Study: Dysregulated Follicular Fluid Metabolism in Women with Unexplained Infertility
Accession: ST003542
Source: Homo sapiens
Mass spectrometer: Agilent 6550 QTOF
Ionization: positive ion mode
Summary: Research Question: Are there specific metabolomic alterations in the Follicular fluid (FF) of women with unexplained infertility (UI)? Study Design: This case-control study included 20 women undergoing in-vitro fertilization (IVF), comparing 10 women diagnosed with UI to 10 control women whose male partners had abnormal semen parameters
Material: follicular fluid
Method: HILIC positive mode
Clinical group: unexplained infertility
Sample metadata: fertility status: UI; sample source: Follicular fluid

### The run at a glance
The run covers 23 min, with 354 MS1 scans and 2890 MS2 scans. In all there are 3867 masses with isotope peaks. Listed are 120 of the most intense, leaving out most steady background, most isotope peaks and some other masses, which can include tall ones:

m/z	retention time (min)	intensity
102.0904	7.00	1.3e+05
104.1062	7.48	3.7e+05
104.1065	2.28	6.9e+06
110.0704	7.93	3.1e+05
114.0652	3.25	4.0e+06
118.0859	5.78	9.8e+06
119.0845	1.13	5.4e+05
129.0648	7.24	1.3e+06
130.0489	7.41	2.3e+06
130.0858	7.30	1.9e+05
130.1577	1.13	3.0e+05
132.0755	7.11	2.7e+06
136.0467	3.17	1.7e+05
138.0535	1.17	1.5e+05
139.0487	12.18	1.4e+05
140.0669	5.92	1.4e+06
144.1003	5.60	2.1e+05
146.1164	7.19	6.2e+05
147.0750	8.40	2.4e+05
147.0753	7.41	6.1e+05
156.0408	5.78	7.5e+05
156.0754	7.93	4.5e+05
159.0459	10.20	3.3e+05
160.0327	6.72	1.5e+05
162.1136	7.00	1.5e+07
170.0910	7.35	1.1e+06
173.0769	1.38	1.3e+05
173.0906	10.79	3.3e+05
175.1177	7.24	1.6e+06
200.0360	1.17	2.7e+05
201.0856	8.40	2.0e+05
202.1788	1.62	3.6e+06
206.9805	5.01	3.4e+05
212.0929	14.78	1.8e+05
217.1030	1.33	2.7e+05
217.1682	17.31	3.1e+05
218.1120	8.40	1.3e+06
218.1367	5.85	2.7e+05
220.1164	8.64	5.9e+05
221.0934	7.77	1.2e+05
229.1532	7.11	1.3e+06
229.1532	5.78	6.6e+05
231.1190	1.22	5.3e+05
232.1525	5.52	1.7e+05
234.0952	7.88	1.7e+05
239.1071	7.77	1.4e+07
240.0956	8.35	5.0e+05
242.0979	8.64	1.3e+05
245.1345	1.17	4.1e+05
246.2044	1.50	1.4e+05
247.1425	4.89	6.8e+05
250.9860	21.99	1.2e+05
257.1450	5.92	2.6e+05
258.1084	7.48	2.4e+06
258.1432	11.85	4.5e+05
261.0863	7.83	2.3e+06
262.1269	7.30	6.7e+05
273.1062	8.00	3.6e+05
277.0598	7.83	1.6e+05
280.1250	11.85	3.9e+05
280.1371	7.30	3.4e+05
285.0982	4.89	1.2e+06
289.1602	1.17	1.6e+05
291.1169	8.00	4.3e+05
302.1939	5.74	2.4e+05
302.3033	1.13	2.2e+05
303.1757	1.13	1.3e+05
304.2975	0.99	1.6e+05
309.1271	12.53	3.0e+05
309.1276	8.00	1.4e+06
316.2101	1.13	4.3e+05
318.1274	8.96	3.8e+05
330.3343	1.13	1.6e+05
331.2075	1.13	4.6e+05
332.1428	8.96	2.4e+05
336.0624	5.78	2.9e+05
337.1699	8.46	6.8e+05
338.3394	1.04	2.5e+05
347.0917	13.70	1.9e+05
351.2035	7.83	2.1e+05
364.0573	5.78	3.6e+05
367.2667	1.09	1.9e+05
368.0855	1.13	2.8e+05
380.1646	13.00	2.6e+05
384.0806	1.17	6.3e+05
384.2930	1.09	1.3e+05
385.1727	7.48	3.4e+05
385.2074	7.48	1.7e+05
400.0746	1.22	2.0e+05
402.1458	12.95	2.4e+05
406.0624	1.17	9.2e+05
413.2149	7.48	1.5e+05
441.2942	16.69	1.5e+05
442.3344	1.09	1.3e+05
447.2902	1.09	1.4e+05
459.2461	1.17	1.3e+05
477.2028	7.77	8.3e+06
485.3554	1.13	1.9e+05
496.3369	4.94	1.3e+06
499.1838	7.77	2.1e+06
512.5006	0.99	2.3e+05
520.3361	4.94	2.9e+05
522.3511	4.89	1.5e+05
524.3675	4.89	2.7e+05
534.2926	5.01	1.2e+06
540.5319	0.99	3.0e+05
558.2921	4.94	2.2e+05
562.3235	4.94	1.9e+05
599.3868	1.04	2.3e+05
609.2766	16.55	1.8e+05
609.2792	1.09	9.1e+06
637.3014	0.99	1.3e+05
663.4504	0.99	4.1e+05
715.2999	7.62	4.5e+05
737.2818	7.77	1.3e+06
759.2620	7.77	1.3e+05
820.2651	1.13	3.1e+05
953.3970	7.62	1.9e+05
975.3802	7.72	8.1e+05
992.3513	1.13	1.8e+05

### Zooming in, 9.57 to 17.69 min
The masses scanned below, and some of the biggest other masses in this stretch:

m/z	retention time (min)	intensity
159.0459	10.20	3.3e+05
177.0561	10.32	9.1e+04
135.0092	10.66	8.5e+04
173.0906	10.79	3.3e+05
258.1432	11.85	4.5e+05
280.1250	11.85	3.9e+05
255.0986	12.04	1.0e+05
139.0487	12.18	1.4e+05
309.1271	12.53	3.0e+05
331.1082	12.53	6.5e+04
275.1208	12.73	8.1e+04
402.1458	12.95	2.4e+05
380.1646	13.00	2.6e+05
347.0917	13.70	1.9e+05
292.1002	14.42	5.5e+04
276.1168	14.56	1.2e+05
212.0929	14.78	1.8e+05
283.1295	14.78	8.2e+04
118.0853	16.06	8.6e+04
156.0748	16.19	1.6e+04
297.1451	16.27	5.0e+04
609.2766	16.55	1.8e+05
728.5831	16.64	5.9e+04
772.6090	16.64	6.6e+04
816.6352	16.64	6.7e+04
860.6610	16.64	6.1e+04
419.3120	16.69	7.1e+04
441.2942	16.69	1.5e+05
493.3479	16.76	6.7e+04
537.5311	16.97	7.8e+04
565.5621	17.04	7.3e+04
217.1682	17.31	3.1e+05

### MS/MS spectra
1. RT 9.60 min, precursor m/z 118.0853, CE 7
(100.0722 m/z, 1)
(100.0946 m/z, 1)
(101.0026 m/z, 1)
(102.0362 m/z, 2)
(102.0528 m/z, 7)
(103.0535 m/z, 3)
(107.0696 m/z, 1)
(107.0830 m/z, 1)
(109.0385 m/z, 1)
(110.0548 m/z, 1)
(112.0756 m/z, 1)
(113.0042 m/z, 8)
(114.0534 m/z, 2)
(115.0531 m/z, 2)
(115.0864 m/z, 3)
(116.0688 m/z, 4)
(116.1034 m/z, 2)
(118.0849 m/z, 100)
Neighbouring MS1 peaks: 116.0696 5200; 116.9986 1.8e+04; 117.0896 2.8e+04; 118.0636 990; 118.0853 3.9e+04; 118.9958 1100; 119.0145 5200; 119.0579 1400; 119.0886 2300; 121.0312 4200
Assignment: Ion formula C5H12NO2+; adduct and structure open.

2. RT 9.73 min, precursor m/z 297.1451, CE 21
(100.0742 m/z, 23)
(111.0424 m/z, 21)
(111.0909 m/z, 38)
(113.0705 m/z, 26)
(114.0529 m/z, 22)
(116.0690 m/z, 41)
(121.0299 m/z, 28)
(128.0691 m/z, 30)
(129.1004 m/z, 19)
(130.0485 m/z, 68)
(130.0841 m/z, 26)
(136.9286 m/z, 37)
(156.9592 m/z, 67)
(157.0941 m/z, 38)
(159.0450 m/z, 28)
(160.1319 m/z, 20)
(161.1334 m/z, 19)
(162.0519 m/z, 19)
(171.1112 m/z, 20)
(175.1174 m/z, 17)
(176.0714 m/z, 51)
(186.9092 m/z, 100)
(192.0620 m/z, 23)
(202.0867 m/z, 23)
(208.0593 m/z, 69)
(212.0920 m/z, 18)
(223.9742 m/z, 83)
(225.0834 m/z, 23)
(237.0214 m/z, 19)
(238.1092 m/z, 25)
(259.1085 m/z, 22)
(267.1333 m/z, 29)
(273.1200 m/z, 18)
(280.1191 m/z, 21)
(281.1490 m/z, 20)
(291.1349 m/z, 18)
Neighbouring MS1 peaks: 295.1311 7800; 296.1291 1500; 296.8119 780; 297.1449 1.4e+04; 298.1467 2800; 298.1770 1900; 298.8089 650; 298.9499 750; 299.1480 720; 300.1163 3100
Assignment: Mass differences fit NH3 to 280.1191, CH2O to 267.1333. Fragments with one fitting formula: 130.0485 C5H8NO3+, 116.0690 C5H10NO2+, 113.0705 C5H9N2O+, 111.0909 C6H11N2+.

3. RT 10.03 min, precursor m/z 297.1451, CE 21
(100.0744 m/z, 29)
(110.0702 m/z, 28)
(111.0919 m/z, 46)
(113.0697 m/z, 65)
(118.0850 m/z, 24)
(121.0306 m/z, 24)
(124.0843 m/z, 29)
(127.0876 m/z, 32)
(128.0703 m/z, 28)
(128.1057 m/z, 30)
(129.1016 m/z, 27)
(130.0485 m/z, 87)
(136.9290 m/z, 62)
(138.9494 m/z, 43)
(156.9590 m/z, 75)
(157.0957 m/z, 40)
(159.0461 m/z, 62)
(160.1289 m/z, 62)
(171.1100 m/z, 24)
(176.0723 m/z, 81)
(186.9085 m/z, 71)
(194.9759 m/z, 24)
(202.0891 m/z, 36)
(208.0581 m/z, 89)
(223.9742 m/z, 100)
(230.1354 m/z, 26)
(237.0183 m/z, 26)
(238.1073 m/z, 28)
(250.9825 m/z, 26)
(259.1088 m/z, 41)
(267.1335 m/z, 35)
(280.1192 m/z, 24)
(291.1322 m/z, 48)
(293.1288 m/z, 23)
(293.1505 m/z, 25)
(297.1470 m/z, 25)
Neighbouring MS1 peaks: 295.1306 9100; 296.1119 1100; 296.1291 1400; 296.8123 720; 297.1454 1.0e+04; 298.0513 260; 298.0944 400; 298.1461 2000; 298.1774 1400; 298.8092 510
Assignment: Mass differences fit NH3 to 280.1192, CH2O to 267.1335. Fragments with one fitting formula: 130.0485 C5H8NO3+, 129.1016 C6H13N2O+, 128.0703 C6H10NO2+, 118.0850 C5H12NO2+, 113.0697 C5H9N2O+, 110.0702 C5H8N3+. Commonly read as 110.0702 (histidine immonium), though other structures fit.

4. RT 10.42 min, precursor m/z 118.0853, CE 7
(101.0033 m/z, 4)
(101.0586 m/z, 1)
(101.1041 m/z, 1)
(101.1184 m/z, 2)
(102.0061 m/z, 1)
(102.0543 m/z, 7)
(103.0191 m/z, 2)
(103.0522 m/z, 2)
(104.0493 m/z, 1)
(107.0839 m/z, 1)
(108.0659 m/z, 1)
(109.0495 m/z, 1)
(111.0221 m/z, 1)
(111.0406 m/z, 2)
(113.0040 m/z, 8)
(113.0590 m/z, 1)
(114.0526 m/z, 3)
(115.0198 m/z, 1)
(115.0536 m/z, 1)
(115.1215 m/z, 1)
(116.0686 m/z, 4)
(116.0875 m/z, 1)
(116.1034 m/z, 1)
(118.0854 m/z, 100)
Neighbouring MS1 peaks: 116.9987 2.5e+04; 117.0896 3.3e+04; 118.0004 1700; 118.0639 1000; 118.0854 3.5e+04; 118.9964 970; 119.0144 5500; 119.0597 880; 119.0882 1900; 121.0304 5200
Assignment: Ion formula C5H12NO2+; adduct and structure open. A better scan would help confirm this.

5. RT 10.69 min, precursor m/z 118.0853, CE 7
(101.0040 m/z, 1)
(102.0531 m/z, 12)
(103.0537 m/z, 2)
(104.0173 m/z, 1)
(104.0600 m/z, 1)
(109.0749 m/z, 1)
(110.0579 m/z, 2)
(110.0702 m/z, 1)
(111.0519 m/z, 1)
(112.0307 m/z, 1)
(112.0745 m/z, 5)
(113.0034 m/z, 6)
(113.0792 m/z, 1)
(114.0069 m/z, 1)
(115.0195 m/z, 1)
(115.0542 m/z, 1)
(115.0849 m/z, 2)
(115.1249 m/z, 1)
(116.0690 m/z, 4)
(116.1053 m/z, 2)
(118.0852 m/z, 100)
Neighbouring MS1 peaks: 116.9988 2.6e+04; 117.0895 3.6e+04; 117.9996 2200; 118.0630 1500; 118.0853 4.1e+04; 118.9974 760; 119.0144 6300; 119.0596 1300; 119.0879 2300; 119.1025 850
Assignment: Ion formula C5H12NO2+; adduct and structure open.

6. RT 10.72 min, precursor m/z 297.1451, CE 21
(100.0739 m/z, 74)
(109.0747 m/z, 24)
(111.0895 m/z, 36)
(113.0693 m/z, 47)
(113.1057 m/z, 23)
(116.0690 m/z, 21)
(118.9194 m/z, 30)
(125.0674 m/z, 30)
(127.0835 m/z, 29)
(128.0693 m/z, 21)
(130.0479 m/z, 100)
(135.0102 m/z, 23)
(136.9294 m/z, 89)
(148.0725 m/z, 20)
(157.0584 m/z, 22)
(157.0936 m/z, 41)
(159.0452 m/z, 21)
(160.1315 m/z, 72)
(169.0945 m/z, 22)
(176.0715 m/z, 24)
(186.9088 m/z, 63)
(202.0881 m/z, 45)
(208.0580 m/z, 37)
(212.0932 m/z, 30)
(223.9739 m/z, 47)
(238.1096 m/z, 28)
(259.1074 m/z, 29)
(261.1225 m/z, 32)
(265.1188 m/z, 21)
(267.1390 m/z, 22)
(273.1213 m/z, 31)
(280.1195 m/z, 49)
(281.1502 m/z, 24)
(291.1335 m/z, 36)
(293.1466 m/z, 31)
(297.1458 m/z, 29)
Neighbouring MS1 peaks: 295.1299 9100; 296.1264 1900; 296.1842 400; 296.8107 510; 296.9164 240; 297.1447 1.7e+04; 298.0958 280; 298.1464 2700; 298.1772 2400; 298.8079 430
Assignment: Mass differences fit NH3 to 280.1195, CH4O to 265.1188. Fragments with one fitting formula: 116.0690 C5H10NO2+, 113.1057 C6H13N2+, 113.0693 C5H9N2O+, 109.0747 C6H9N2+.

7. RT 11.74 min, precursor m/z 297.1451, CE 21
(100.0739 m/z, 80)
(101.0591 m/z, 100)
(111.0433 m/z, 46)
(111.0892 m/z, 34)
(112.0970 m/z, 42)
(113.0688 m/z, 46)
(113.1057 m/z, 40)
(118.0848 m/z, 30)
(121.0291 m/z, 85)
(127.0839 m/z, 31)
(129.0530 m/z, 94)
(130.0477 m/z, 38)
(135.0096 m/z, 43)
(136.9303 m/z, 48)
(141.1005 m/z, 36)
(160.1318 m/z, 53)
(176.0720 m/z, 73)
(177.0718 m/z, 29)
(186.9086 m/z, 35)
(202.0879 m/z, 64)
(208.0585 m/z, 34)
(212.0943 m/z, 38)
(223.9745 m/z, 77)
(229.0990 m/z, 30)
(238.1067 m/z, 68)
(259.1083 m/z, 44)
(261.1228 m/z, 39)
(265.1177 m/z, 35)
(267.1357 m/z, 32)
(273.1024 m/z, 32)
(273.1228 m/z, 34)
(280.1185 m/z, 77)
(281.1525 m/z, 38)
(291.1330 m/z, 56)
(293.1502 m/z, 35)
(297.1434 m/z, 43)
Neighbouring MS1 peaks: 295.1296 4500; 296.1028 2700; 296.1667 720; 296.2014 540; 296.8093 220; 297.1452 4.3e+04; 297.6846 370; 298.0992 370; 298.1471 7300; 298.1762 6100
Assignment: Mass differences fit NH3 to 280.1185, CH2O to 267.1357, CH4O to 265.1177, 2 H2O to 261.1228. Fragments with one fitting formula: 118.0848 C5H12NO2+, 113.1057 C6H13N2+, 111.0433 C6H7O2+, 101.0591 C5H9O2+.

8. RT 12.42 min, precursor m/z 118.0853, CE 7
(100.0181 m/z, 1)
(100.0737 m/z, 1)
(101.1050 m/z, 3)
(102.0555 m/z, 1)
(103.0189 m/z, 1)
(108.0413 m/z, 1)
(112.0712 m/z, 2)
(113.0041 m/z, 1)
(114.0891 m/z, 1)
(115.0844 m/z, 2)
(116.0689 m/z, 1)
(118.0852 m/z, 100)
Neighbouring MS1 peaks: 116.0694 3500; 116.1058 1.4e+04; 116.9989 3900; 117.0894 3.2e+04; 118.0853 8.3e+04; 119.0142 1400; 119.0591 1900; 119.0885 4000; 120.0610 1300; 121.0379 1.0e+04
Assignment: Ion formula C5H12NO2+; adduct and structure open.

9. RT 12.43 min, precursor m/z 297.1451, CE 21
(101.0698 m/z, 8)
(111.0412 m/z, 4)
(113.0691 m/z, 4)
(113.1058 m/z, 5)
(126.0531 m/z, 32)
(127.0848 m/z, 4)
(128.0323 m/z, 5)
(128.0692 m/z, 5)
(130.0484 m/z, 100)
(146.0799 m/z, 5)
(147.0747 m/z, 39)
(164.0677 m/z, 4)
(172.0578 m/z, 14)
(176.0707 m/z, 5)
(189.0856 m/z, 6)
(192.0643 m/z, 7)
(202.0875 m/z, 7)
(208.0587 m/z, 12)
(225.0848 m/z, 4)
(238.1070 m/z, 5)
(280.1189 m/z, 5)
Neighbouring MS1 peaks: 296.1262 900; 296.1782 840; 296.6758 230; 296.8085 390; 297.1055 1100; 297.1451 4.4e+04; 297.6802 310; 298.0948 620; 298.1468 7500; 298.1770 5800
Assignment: Best ion formula, uncertain: C19H21O3+. This spectrum alone may not be enough to confirm it. Much of the strong signal is not assigned to this ion.

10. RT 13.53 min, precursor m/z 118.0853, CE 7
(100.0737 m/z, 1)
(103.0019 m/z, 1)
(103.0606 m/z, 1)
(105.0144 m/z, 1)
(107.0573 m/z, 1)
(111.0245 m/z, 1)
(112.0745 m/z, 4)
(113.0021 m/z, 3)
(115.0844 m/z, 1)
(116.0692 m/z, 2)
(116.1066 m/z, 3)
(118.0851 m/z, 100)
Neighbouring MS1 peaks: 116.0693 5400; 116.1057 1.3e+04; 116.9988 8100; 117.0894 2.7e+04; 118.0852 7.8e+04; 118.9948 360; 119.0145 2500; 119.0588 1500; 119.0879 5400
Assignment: Ion formula C5H12NO2+; adduct and structure open. A better scan would help confirm this.

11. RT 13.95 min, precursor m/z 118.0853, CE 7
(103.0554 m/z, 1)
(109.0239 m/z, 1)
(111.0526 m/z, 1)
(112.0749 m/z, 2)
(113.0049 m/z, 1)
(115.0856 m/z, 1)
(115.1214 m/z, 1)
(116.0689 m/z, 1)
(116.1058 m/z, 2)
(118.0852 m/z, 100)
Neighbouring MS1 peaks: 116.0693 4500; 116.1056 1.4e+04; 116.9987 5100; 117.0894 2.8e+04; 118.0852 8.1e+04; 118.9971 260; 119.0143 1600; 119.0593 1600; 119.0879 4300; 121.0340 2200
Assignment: Ion formula C5H12NO2+; adduct and structure open. A better scan would help confirm this.

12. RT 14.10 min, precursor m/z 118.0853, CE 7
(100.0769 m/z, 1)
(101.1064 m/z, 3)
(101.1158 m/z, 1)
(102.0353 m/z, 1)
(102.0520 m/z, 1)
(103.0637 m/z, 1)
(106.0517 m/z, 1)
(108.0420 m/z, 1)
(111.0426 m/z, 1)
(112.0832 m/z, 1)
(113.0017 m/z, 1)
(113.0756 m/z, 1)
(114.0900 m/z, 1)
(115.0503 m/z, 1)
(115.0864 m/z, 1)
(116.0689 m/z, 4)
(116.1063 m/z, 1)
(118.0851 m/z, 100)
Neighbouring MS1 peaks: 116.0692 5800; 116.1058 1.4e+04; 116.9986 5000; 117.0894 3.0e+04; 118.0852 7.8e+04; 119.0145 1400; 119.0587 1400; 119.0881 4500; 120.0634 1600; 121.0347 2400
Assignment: Ion formula C5H12NO2+; adduct and structure open.

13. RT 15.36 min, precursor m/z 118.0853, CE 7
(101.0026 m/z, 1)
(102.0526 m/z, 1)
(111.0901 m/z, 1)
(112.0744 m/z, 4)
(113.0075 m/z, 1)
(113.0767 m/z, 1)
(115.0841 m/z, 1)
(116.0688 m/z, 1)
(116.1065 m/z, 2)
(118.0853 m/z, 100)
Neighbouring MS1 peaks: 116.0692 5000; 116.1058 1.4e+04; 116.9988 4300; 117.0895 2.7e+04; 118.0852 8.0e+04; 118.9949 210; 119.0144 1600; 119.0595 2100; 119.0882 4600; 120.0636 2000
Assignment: Ion formula C5H12NO2+; adduct and structure open. A better scan would help confirm this.

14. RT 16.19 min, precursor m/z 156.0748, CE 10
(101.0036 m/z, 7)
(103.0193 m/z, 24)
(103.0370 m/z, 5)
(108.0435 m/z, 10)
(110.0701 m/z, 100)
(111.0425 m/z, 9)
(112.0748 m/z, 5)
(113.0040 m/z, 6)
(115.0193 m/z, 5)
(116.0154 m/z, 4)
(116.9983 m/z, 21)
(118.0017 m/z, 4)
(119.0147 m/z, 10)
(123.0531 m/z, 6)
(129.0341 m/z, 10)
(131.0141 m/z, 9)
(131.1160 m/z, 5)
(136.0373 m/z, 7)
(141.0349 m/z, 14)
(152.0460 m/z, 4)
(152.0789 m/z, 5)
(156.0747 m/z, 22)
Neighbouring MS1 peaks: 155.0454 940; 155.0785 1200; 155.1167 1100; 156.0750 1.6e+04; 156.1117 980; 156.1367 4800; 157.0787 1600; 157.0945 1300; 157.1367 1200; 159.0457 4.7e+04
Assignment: Likely histidine, NC(Cc1c[nH]cn1)C(=O)O (C6H9N3O2, [M+H]+). Likely class: Carboxylic acids and derivatives.
Possible structures for C6H9N3O2 [M+H]+ (probability):
histidine, NC(Cc1c[nH]cn1)C(=O)O: 0.89
something else: 0.11
Peak formulas, by exact mass:
110.0701 = C5H8N3+ histidine immonium
156.0747 = C6H10N3O2+ (precursor)

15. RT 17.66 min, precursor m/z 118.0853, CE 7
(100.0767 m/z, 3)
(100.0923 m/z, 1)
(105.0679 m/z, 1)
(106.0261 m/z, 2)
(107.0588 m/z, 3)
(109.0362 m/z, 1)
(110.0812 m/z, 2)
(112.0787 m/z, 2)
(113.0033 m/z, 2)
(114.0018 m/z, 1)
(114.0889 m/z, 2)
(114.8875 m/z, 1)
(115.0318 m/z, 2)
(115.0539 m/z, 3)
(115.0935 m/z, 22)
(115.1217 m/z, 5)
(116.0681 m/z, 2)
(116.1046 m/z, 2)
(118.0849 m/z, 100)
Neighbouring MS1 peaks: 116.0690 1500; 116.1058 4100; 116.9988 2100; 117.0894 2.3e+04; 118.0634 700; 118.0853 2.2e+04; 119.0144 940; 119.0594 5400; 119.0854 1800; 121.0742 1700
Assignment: Ion formula C5H12NO2+; adduct and structure open. A better scan would help confirm this.

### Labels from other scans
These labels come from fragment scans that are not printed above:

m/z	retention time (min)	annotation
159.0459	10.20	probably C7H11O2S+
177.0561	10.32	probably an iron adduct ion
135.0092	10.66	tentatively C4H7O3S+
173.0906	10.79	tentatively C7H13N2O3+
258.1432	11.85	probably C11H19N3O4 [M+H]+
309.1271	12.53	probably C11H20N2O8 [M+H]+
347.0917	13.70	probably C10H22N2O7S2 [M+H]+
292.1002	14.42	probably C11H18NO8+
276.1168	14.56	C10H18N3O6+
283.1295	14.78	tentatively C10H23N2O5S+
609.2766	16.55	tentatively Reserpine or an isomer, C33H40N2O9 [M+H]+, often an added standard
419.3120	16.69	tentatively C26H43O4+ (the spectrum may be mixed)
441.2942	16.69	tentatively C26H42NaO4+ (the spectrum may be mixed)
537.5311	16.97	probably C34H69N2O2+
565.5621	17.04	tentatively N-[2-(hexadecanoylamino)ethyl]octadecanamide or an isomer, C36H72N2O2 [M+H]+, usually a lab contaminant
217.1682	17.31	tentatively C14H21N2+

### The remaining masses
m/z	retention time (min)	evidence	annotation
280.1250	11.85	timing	probably [M+Na]+ of the molecule that gives 258.1432 (C11H19N3O4)
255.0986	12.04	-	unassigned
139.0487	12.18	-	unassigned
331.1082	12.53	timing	probably [M+Na]+ of the molecule that gives 309.1271 (C11H20N2O8)
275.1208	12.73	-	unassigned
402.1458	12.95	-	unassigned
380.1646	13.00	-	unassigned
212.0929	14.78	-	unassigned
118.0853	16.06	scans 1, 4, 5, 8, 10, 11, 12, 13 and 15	probably C5H12NO2+
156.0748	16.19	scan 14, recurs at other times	likely histidine, C6H9N3O2 [M+H]+ (perhaps background, or a peak's tail)
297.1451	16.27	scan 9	tentatively C19H21O3+ (the spectrum may be mixed)
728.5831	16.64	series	likely an ethoxylated polymer, in a series with steps of C2H4O
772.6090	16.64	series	likely an ethoxylated polymer, in a series with steps of C2H4O
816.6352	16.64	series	likely an ethoxylated polymer, in a series with steps of C2H4O
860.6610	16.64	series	likely an ethoxylated polymer, in a series with steps of C2H4O
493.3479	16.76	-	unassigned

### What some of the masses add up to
- At 11.85 min, 2 masses probably come from one molecule, C11H19N3O4: 258.1432 [M+H]+ and 280.1250 [M+Na]+.
- At 12.53 min, 2 masses probably come from one molecule, C11H20N2O8: 309.1271 [M+H]+ and 331.1082 [M+Na]+.